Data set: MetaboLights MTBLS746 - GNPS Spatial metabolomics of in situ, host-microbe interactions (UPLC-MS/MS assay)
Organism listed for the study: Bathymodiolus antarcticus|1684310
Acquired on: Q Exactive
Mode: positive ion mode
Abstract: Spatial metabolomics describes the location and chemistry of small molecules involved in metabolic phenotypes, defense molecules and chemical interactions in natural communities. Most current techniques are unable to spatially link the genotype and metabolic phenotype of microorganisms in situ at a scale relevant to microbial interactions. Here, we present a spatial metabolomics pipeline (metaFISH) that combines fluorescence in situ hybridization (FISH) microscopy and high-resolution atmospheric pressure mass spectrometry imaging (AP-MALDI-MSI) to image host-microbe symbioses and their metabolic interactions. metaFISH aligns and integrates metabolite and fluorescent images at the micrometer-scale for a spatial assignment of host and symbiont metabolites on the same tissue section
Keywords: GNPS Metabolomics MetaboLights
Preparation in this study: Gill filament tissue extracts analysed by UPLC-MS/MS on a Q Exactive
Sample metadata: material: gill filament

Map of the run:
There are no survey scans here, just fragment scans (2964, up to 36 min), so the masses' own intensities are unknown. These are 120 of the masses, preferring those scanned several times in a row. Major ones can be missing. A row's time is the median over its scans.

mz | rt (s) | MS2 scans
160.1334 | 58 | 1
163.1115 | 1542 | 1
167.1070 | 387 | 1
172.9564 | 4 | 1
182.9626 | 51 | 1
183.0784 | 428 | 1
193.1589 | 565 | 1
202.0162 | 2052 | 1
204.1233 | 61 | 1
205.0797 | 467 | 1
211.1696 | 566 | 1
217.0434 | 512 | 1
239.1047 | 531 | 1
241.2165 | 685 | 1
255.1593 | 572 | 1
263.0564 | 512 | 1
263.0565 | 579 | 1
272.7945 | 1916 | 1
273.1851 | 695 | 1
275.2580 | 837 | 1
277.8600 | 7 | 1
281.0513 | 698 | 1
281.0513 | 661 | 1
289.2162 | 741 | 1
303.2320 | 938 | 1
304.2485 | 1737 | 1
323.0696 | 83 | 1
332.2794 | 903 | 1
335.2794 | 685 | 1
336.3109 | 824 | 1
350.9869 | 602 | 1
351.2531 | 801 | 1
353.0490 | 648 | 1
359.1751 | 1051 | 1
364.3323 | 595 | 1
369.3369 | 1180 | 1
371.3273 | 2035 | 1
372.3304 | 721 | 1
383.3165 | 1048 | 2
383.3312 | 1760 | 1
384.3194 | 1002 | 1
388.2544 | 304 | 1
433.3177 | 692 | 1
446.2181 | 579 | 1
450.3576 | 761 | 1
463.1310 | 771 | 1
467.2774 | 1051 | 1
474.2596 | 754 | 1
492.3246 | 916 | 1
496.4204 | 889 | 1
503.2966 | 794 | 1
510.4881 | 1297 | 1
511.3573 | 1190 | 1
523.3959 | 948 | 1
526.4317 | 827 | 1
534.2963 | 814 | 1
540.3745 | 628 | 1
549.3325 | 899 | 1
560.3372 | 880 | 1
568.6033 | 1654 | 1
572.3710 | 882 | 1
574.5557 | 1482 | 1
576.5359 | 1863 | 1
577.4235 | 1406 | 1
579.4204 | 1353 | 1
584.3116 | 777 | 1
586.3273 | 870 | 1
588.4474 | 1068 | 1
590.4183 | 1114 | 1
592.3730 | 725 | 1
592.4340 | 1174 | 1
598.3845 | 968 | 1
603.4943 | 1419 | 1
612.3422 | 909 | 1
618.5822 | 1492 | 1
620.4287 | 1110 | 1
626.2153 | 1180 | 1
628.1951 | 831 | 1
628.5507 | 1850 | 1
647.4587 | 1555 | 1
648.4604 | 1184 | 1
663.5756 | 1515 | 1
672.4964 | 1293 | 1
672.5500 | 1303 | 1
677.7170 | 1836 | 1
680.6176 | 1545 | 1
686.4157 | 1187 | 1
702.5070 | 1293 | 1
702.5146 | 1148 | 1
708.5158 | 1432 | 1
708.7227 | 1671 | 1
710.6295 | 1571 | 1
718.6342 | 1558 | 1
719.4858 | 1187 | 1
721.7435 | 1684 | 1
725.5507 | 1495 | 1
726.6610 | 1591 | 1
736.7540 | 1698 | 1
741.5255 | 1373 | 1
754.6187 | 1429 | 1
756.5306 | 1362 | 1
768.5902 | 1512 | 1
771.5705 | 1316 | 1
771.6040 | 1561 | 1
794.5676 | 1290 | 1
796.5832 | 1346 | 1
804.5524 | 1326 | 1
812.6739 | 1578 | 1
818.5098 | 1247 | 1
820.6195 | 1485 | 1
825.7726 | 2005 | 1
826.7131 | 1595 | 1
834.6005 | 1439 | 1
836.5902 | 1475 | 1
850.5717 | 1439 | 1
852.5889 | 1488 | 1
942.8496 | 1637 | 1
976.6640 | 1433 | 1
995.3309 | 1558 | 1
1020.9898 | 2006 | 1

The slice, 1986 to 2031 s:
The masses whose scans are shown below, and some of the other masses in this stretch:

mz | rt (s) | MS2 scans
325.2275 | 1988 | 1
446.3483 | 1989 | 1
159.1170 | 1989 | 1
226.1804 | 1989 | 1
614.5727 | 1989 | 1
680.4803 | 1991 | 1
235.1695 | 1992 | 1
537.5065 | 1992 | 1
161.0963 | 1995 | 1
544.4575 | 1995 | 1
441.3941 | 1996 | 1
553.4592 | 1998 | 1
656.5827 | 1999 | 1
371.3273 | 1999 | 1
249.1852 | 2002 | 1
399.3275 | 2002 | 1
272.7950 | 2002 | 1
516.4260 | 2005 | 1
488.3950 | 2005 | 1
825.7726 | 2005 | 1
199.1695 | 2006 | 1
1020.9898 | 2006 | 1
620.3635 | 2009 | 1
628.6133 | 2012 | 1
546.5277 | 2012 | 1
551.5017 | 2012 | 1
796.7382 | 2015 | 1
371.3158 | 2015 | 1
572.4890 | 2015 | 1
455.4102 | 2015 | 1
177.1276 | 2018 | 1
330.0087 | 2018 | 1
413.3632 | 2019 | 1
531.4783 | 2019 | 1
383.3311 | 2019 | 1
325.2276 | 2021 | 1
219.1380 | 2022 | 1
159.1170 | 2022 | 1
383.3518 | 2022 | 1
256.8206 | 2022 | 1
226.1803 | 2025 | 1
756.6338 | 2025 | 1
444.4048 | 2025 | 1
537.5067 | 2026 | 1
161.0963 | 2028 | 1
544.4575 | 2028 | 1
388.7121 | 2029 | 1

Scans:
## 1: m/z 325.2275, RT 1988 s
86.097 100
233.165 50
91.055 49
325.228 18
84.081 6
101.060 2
Ion formula C21H29N2O+; adduct and structure open. (p = 1.00).
Assigned peaks:
- 84.081 = C5H10N+
- 86.097 = C5H12N+
- 91.055 = C7H7+
- 233.165 = C14H21N2O+ (loss of C7H8)
- 325.228 = C21H29N2O+ precursor

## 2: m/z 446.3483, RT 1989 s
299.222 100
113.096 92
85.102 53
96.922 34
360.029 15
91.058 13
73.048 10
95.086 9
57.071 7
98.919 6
[M+NH4]+ of C24H44O6; best candidate, uncertain: Triheptanoin, CCCCCCC(=O)OCC(COC(=O)CCCCCC)OC(=O)CCCCCC.

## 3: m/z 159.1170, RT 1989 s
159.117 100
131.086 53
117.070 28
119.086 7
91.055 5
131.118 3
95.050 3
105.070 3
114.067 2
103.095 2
Ion formula C12H15+; adduct and structure open. (p = 1.00).
Assigned peaks:
- 91.055 = C7H7+ (loss of C5H8)
- 105.070 = C8H9+ (loss of C4H6)
- 117.070 = C9H9+ (loss of C3H6)
- 119.086 = C9H11+ (loss of C3H4)
- 131.086 = C10H11+ (loss of C2H4)
- 159.117 = C12H15+ precursor

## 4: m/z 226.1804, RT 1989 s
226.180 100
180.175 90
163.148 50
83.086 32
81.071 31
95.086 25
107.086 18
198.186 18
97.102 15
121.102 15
Ion formula C13H24NO2+; adduct and structure open. (p = 1.00).
Assigned peaks:
- 81.071 = C6H9+ (loss of C7H15NO2)
- 83.086 = C6H11+ (loss of C7H13NO2)
- 95.086 = C7H11+ (loss of C6H13NO2)
- 97.102 = C7H13+ (loss of C6H11NO2)
- 107.086 = C8H11+ (loss of C5H13NO2)
- 121.102 = C9H13+ (loss of C4H11NO2)
- 163.148 = C12H19+ (loss of CH5NO2)
- 180.175 = C12H22N+ (loss of CH2O2)
- 198.186 = C12H24NO+ (loss of CO)
- 226.180 = C13H24NO2+ precursor
Chance of each structure:
- 13-amino-13-oxotridecanoic acid, NC(=O)CCCCCCCCCCCC(=O)O as [M+H-H2O]+ (in silico) 9%
- azacyclotetradecane-2,14-dione, O=C1CCCCCCCCCCCC(=O)N1 as [M+H]+ 3%
- 12-(methylamino)-12-oxododecanoic acid, CNC(=O)CCCCCCCCCCC(=O)O as [M+H-H2O]+ 3%
- none of these 85%

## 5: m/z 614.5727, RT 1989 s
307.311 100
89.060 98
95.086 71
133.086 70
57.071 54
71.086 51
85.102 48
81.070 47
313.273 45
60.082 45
Ion formula C37H76NO5+; adduct and structure open. (p = 1.00).
Assigned peaks:
- 57.071 = C4H9+
- 71.086 = C5H11+
- 81.070 = C6H9+
- 85.102 = C6H13+
- 95.086 = C7H11+

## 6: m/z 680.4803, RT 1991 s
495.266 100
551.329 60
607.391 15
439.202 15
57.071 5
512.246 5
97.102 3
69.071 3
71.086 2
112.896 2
Ion formula C42H67NO4P+; adduct and structure open. This ion alone may not settle the call. (p = 0.91).
Assigned peaks:
- 57.071 = C4H9+
- 495.266 = C30H40O4P+ (loss of C12H27N)
- 551.329 = C34H48O4P+ (loss of C8H19N)

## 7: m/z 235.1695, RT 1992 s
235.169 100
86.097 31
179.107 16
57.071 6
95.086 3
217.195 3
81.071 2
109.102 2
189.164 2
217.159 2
Mass differences fit C4H8 to 179.107. By mass alone: 109.102 C8H13+, 95.086 C7H11+, 86.097 C5H12N+, 81.071 C6H9+. No formula scored well. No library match.

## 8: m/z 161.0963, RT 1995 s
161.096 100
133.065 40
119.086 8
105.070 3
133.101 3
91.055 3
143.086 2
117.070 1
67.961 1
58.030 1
Ion formula C11H13O+; adduct and structure open. (p = 1.00).
Assigned peaks:
- 91.055 = C7H7+ (loss of C4H6O)
- 105.070 = C8H9+ (loss of C3H4O)
- 119.086 = C9H11+ (loss of C2H2O)
- 133.065 = C9H9O+ (loss of C2H4)
- 133.101 = C10H13+ (loss of CO)
- 161.096 = C11H13O+ precursor

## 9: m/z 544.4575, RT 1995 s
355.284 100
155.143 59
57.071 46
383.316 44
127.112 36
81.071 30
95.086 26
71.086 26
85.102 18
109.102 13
Ion formula C31H62NO6+; adduct and structure open. (p = 1.00).
Assigned peaks:
- 57.071 = C4H9+
- 71.086 = C5H11+
- 81.071 = C6H9+
- 85.102 = C6H13+
- 95.086 = C7H11+
- 109.102 = C8H13+
- 127.112 = C8H15O+
- 155.143 = C10H19O+
- 383.316 = C23H43O4+ (loss of C8H19NO2)

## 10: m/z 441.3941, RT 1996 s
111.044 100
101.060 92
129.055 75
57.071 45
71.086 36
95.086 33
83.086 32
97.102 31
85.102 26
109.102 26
C27H53O4+; most likely C27H52O4 as [M+H]+. No structure assigned. (p = 0.98). Class: Fatty Acyls.
Assigned peaks:
- 57.071 = C4H9+
- 71.086 = C5H11+
- 83.086 = C6H11+
- 85.102 = C6H13+
- 95.086 = C7H11+
- 97.102 = C7H13+
- 101.060 = C5H9O2+
- 109.102 = C8H13+
- 111.044 = C6H7O2+
- 129.055 = C6H9O3+

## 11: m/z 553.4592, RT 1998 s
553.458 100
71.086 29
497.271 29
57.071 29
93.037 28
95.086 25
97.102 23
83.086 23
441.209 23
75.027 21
[M+Na]+ of C35H62O3; probably Irganox 1076, CCCCCCCCCCCCCCCCCCOC(=O)CCc1cc(C(C)(C)C)c(O)c(C(C)(C)C)c1 or a near isomer. (p = 0.77). Class: Fatty Acyls. This ion alone may not settle the call.
Assigned peaks:
- 57.071 = C4H9+
- 71.086 = C5H11+
- 83.086 = C6H11+
- 95.086 = C7H11+
- 97.102 = C7H13+
- 553.458 = C35H62NaO3+ precursor

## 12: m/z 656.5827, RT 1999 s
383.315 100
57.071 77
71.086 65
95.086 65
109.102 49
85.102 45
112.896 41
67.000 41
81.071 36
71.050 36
Lipid: TG 36:0 (C39H74O6, [M+NH4]+). Sum composition; the individual chains are not resolved.
Assigned peaks:
- 57.071 = C4H9+
- 71.050 = C4H7O+
- 71.086 = C5H11+
- 81.071 = C6H9+
- 85.102 = C6H13+
- 95.086 = C7H11+
- 109.102 = C8H13+

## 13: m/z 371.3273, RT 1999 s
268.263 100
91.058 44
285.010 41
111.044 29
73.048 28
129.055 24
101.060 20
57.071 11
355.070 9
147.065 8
Likely siloxane background ion. (p = 0.95)

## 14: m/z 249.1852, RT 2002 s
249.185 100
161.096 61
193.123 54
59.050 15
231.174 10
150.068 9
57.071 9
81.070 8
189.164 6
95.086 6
Ion formula C16H25O2+; adduct and structure open. (p = 1.00).
Assigned peaks:
- 57.071 = C4H9+ (loss of C12H16O2)
- 59.050 = C3H7O+ (loss of C13H18O)
- 81.070 = C6H9+ (loss of C10H16O2)
- 95.086 = C7H11+ (loss of C9H14O2)
- 150.068 = C9H10O2+•
- 161.096 = C11H13O+ (loss of C5H12O)
- 189.164 = C14H21+ (loss of C2H4O2)
- 193.123 = C12H17O2+ (loss of C4H8)
- 249.185 = C16H25O2+ precursor

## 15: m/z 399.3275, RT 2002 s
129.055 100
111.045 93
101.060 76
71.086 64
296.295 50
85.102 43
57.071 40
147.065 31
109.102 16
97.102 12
By mass alone: 129.055 C6H9O3+, 111.045 C6H7O2+, 109.102 C8H13+, 101.060 C5H9O2+, 97.102 C7H13+, 85.102 C6H13+, 71.086 C5H11+. No formula scored well. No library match.

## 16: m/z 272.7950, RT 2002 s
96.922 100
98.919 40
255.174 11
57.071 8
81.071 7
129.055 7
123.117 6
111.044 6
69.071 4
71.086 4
No formula scored well. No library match.

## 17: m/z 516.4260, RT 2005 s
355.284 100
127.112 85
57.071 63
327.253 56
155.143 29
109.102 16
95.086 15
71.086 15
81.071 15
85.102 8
Ion formula C29H58NO6+; adduct and structure open. (p = 1.00). Class: Glycerolipids.
Assigned peaks:
- 57.071 = C4H9+
- 71.086 = C5H11+
- 81.071 = C6H9+
- 85.102 = C6H13+
- 95.086 = C7H11+
- 109.102 = C8H13+
- 127.112 = C8H15O+
- 155.143 = C10H19O+

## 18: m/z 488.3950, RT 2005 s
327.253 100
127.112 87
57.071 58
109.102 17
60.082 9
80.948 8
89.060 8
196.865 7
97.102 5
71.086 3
Ion formula probably C27H54NO6+.
Assigned peaks:
- 57.071 = C4H9+
- 97.102 = C7H13+
- 109.102 = C8H13+
- 127.112 = C8H15O+

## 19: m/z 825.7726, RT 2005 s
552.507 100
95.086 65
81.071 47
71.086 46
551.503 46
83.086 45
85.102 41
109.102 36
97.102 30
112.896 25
By mass alone: 109.102 C8H13+, 97.102 C7H13+, 95.086 C7H11+, 85.102 C6H13+, 83.086 C6H11+, 81.071 C6H9+, 71.086 C5H11+. No formula scored well. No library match.

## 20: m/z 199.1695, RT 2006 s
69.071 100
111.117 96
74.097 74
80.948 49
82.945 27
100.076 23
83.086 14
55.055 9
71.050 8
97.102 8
Ion formula C12H23O2+; adduct and structure open. (p = 0.98).
Assigned peaks:
- 55.055 = C4H7+ (loss of C8H16O2)
- 69.071 = C5H9+ (loss of C7H14O2)
- 71.050 = C4H7O+ (loss of C8H16O)
- 83.086 = C6H11+ (loss of C6H12O2)
- 97.102 = C7H13+ (loss of C5H10O2)
- 111.117 = C8H15+ (loss of C4H8O2)
Chance of each structure:
- CC(C)C(=O)OCC(C)(C)C(O)C(C)C as [M+H-H2O]+ 12%
- [(E)-6-methylhept-4-enyl] 2-methylpropanoate, CC(C)C=CCCCOC(=O)C(C)C as [M+H]+ 3%
- none of these 85%

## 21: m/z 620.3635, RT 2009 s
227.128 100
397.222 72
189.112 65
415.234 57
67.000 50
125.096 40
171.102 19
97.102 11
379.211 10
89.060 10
Ion formula probably C30H54NO12+.
Assigned peaks:
- 89.060 = C4H9O2+
- 97.102 = C7H13+
- 125.096 = C8H13O+
- 171.102 = C9H15O3+
- 189.112 = C9H17O4+
- 227.128 = C12H19O4+
- 397.222 = C21H33O7+
- 415.234 = C21H35O8+

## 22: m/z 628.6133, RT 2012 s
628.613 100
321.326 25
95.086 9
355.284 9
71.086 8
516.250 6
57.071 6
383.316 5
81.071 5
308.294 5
By mass alone: 95.086 C7H11+, 81.071 C6H9+, 71.086 C5H11+. No formula scored well. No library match.

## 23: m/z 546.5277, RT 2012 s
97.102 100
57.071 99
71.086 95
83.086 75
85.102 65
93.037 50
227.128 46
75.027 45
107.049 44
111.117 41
By mass alone: 111.117 C8H15+, 107.049 C7H7O+, 97.102 C7H13+, 85.102 C6H13+, 83.086 C6H11+, 71.086 C5H11+. No formula scored well. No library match.

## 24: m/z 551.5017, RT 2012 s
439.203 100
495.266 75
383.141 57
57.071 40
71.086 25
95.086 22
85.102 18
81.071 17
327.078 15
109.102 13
Ion formula C35H67O4+; adduct and structure open. Some main peaks are unassigned, so the spectrum may be mixed.

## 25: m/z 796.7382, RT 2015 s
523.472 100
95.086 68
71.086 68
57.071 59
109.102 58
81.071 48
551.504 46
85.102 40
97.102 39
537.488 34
Lipid: TG 46:0 (C49H94O6, [M+NH4]+).
Assigned peaks:
- 57.071 = C4H9+
- 71.086 = C5H11+
- 81.071 = C6H9+
- 85.102 = C6H13+
- 95.086 = C7H11+
- 97.102 = C7H13+
- 109.102 = C8H13+
- 551.504 = C35H67O4+

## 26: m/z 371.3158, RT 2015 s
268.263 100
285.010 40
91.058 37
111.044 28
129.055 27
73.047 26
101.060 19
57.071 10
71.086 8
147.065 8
C22H43O4+; most likely C22H42O4 as [M+H]+. No structure assigned.

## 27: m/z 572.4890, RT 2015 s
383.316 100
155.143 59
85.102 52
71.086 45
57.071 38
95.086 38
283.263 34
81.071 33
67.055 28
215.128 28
Lipid: TG 30:0 (C33H62O6, [M+NH4]+). Only the total of carbons and double bonds is known.
Assigned peaks:
- 57.071 = C4H9+
- 67.055 = C5H7+
- 71.086 = C5H11+
- 81.071 = C6H9+
- 85.102 = C6H13+
- 95.086 = C7H11+
- 155.143 = C10H19O+
- 215.128 = C11H19O4+
- 383.316 = C23H43O4+ (loss of C10H23NO2)

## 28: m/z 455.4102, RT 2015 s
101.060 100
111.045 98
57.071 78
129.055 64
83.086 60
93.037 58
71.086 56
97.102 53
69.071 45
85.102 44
C28H55O4+; most likely C28H54O4 as [M+H]+. No structure assigned. (p = 0.96).
Assigned peaks:
- 57.071 = C4H9+
- 69.071 = C5H9+
- 71.086 = C5H11+
- 83.086 = C6H11+
- 85.102 = C6H13+
- 97.102 = C7H13+
- 101.060 = C5H9O2+
- 111.045 = C6H7O2+
- 129.055 = C6H9O3+

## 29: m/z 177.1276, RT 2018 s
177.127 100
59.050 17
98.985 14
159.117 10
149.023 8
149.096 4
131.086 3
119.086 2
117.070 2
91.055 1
Ion formula C12H17O+; adduct and structure open. (p = 0.98).
Assigned peaks:
- 59.050 = C3H7O+ (loss of C9H10)
- 91.055 = C7H7+ (loss of C5H10O)
- 117.070 = C9H9+ (loss of C3H8O)
- 119.086 = C9H11+ (loss of C3H6O)
- 131.086 = C10H11+ (loss of C2H6O)
- 149.096 = C10H13O+ (loss of C2H4)
- 159.117 = C12H15+ (loss of H2O)
- 177.127 = C12H17O+ precursor

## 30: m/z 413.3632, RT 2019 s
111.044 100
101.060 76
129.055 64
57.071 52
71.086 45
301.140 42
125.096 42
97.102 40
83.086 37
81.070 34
C25H49O4+; most likely C25H48O4 as [M+H]+. No structure assigned. (p = 0.99). Class: Fatty Acyls.
Assigned peaks:
- 57.071 = C4H9+
- 71.086 = C5H11+
- 81.070 = C6H9+
- 83.086 = C6H11+
- 97.102 = C7H13+
- 101.060 = C5H9O2+
- 111.044 = C6H7O2+
- 125.096 = C8H13O+
- 129.055 = C6H9O3+

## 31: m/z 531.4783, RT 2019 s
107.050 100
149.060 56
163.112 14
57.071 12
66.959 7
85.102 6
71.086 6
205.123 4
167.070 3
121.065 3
[M+H]+ of C35H62O3; probably Irganox 1076, CCCCCCCCCCCCCCCCCCOC(=O)CCc1cc(C(C)(C)C)c(O)c(C(C)(C)C)c1 or a near isomer. (p = 0.77).
Assigned peaks:
- 57.071 = C4H9+
- 71.086 = C5H11+
- 85.102 = C6H13+
- 107.050 = C7H7O+
- 149.060 = C9H9O2+
- 163.112 = C11H15O+

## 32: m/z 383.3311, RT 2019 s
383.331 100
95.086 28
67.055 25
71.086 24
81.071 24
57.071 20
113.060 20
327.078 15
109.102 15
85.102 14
Ion formula probably C27H43O+. (p = 0.79).
Assigned peaks:
- 57.071 = C4H9+
- 67.055 = C5H7+
- 71.086 = C5H11+
- 81.071 = C6H9+
- 85.102 = C6H13+
- 95.086 = C7H11+
- 109.102 = C8H13+
- 383.331 = C27H43O+ precursor

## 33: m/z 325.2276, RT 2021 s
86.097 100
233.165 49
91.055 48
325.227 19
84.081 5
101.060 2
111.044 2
[M]+, C21H29N2O, c1ccc(C[N+](CC)(CC)CC(=O)Nc2c(C)cccc2C)cc1, Denatonium [level 2] A positional isomer or stereoisomer could give the same spectrum.
Assigned peaks:
- 84.081 = C5H10N+
- 86.097 = C5H12N+
- 91.055 = C7H7+ benzyl/tropylium
- 233.165 = C14H21N2O+ (loss of C7H8)
- 325.227 = C21H29N2O+ precursor

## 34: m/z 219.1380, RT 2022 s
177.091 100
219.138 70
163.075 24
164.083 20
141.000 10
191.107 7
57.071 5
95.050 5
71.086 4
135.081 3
Ion formula C14H19O2+; adduct and structure open. (p = 0.99).
Assigned peaks:
- 57.071 = C4H9+ (loss of C10H10O2)
- 95.050 = C6H7O+ (loss of C8H12O)
- 163.075 = C10H11O2+ (loss of C4H8)
- 164.083 = C10H12O2+•
- 177.091 = C11H13O2+ (loss of C3H6)
- 191.107 = C12H15O2+ (loss of C2H4)
- 219.138 = C14H19O2+ precursor
Chance of each structure for C14H18O2 [M+H]+:
- 2,2,7,7-tetramethyl-3,6-dihydrofuro[3,2-g][1]benzofuran, CC1(C)Cc2ccc3c(c2O1)OC(C)(C)C3 12%
- 3,8-dimethyl-2,3,4,7,8,9-hexahydropyrano[2,3-g]chromene, CC1COc2cc3c(cc2C1)OCC(C)C3 5%
- 2,2-dimethyl-7-(2-methylprop-2-enoxy)-3H-1-benzofuran, C=C(C)COc1cccc2c1OC(C)(C)C2 4%
- none of these 79%

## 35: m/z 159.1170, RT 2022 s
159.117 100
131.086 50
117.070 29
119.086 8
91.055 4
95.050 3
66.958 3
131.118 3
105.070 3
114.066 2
Ion formula C12H15+; adduct and structure open. (p = 1.00).
Assigned peaks:
- 91.055 = C7H7+ (loss of C5H8)
- 105.070 = C8H9+ (loss of C4H6)
- 117.070 = C9H9+ (loss of C3H6)
- 119.086 = C9H11+ (loss of C3H4)
- 131.086 = C10H11+ (loss of C2H4)
- 159.117 = C12H15+ precursor

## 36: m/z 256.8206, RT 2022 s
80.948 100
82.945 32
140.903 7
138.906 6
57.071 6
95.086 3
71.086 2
Likely inorganic or metal-containing ion. (p = 0.80)

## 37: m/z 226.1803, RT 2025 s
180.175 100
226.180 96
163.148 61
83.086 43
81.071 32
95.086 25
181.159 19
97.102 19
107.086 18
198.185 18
Ion formula C13H24NO2+; adduct and structure open. (p = 1.00).
Assigned peaks:
- 81.071 = C6H9+ (loss of C7H15NO2)
- 83.086 = C6H11+ (loss of C7H13NO2)
- 95.086 = C7H11+ (loss of C6H13NO2)
- 97.102 = C7H13+ (loss of C6H11NO2)
- 107.086 = C8H11+ (loss of C5H13NO2)
- 163.148 = C12H19+ (loss of CH5NO2)
- 180.175 = C12H22N+ (loss of CH2O2)
- 181.159 = C12H21O+ (loss of CH3NO)
- 198.185 = C12H24NO+ (loss of CO)
- 226.180 = C13H24NO2+ precursor
Chance of each structure:
- 13-amino-13-oxotridecanoic acid, NC(=O)CCCCCCCCCCCC(=O)O as [M+H-H2O]+ (in silico) 9%
- azacyclotetradecane-2,14-dione, O=C1CCCCCCCCCCCC(=O)N1 as [M+H]+ 3%
- 12-(methylamino)-12-oxododecanoic acid, CNC(=O)CCCCCCCCCCC(=O)O as [M+H-H2O]+ 3%
- none of these 85%

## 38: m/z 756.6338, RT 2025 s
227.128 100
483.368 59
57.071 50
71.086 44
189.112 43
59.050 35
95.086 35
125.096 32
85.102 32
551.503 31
C44H86NO8+; most likely C44H82O8 as [M+NH4]+. No structure assigned. (p = 0.97).
Assigned peaks:
- 57.071 = C4H9+
- 59.050 = C3H7O+
- 71.086 = C5H11+
- 85.102 = C6H13+
- 95.086 = C7H11+
- 125.096 = C8H13O+
- 189.112 = C9H17O4+
- 227.128 = C12H19O4+
Chance of each structure for C44H82O8 [M+NH4]+:
- CCCCCCCCCCCCCCCC(=O)OCC(COC(=O)CCCCCCCCCCCCCCC)OC(=O)CC(C)CCC(C)C(=O)O 5%
- none of these 95%

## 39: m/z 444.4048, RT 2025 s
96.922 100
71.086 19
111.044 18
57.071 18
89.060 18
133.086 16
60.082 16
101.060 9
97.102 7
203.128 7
Ion formula probably C26H54NO4+. This spectrum alone may not be enough to confirm it. (p = 0.60).
Assigned peaks:
- 57.071 = C4H9+
- 71.086 = C5H11+
- 97.102 = C7H13+
- 101.060 = C5H9O2+
- 111.044 = C6H7O2+
- 203.128 = C10H19O4+
Chance of each structure for C26H50O4 [M+NH4]+:
- Dioctyl sebacate, CCCCCCCCOC(=O)CCCCCCCCC(=O)OCCCCCCCC 13%
- bis (2ethylhexyl) sebacate, CCCCC(CC)COC(=O)CCCCCCCCC(=O)OCC(CC)CCCC 6%
- bis(6-methylheptyl) decanedioate, CC(C)CCCCCOC(=O)CCCCCCCCC(=O)OCCCCCC(C)C 4%
- none of these 77%

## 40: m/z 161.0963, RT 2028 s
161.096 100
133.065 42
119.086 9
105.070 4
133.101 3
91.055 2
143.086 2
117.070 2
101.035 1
Ion formula C11H13O+; adduct and structure open. (p = 1.00).
Assigned peaks:
- 91.055 = C7H7+ (loss of C4H6O)
- 105.070 = C8H9+ (loss of C3H4O)
- 119.086 = C9H11+ (loss of C2H2O)
- 133.065 = C9H9O+ (loss of C2H4)
- 133.101 = C10H13+ (loss of CO)
- 161.096 = C11H13O+ precursor

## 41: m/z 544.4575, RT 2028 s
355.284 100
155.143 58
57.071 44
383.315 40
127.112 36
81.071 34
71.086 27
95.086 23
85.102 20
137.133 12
Ion formula C31H62NO6+; adduct and structure open. (p = 1.00).
Assigned peaks:
- 57.071 = C4H9+
- 71.086 = C5H11+
- 81.071 = C6H9+
- 85.102 = C6H13+
- 95.086 = C7H11+
- 127.112 = C8H15O+
- 137.133 = C10H17+
- 155.143 = C10H19O+

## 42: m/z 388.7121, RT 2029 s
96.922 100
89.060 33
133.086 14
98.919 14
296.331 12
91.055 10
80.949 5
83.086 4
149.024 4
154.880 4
By mass alone: 133.086 C6H13O3+, 91.055 C7H7+, 89.060 C4H9O2+. No formula scored well. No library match.

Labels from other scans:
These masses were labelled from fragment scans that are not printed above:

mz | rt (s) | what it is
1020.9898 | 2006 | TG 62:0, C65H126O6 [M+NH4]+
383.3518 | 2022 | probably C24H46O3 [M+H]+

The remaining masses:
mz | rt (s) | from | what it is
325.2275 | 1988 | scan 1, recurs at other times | C21H29N2O+ (perhaps background, or a peak's tail)
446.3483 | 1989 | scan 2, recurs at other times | tentatively Triheptanoin, C24H44O6 [M+NH4]+, often an added standard (perhaps background, or a peak's tail)
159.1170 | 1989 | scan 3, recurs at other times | C12H15+ (perhaps background, or a peak's tail)
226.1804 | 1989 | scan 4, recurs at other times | C13H24NO2+ (perhaps background, or a peak's tail)
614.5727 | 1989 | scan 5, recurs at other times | C37H76NO5+ (perhaps background, or a peak's tail)
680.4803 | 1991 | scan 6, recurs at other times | probably C42H67NO4P+ (perhaps background, or a peak's tail)
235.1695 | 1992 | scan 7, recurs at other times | unknown (perhaps background, or a peak's tail)
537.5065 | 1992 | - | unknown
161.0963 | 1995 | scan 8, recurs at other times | C11H13O+ (perhaps background, or a peak's tail)
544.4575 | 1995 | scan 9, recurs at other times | C31H62NO6+ (perhaps background, or a peak's tail)
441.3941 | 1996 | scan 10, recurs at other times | probably C27H52O4 [M+H]+ (perhaps background, or a peak's tail)
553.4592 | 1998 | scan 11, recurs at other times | likely Irganox 1076 or an isomer, C35H62O3 [M+Na]+, usually a lab contaminant (perhaps background, or a peak's tail)
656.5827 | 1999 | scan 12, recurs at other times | TG 36:0, C39H74O6 [M+NH4]+ (perhaps background, or a peak's tail)
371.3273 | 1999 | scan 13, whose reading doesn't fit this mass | unknown
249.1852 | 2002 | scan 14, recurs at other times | C16H25O2+ (perhaps background, or a peak's tail)
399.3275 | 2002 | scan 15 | unknown
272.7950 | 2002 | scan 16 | unknown
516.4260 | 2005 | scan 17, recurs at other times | C29H58NO6+ (perhaps background, or a peak's tail)
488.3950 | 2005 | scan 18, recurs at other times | tentatively C27H54NO6+ (perhaps background, or a peak's tail)
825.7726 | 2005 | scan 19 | unknown
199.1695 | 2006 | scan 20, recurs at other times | C12H23O2+ (perhaps background, or a peak's tail)
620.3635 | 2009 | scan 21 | tentatively C30H54NO12+
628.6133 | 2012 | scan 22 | unknown
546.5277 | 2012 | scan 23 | unknown
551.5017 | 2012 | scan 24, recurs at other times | probably C35H67O4+ (the spectrum may be mixed) (perhaps background, or a peak's tail)
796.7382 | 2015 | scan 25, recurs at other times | TG 46:0, C49H94O6 [M+NH4]+ (perhaps background, or a peak's tail)
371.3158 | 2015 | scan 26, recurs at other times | probably C22H42O4 [M+H]+ (perhaps background, or a peak's tail)
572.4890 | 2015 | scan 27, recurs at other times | TG 30:0, C33H62O6 [M+NH4]+ (perhaps background, or a peak's tail)
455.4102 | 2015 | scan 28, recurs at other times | probably C28H54O4 [M+H]+ (perhaps background, or a peak's tail)
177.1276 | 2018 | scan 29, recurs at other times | C12H17O+ (perhaps background, or a peak's tail)
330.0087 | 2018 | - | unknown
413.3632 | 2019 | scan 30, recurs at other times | probably C25H48O4 [M+H]+ (perhaps background, or a peak's tail)
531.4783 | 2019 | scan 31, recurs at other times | likely Irganox 1076 or an isomer, C35H62O3 [M+H]+, usually a lab contaminant (perhaps background, or a peak's tail)
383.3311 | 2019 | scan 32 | tentatively C27H43O+
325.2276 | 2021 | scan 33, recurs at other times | putatively Denatonium, C21H29N2O [M]+, usually a lab contaminant (perhaps background, or a peak's tail)
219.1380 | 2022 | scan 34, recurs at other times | C14H19O2+ (perhaps background, or a peak's tail)
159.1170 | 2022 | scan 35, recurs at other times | C12H15+ (perhaps background, or a peak's tail)
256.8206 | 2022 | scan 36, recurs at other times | probably an inorganic or metal-containing ion (perhaps background, or a peak's tail)
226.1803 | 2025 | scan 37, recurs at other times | C13H24NO2+ (perhaps background, or a peak's tail)
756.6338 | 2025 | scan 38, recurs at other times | probably C44H82O8 [M+NH4]+ (perhaps background, or a peak's tail)
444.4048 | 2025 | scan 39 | tentatively C26H54NO4+
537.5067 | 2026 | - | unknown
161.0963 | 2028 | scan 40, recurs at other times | C11H13O+ (perhaps background, or a peak's tail)
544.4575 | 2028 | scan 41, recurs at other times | C31H62NO6+ (perhaps background, or a peak's tail)
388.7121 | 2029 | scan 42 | unknown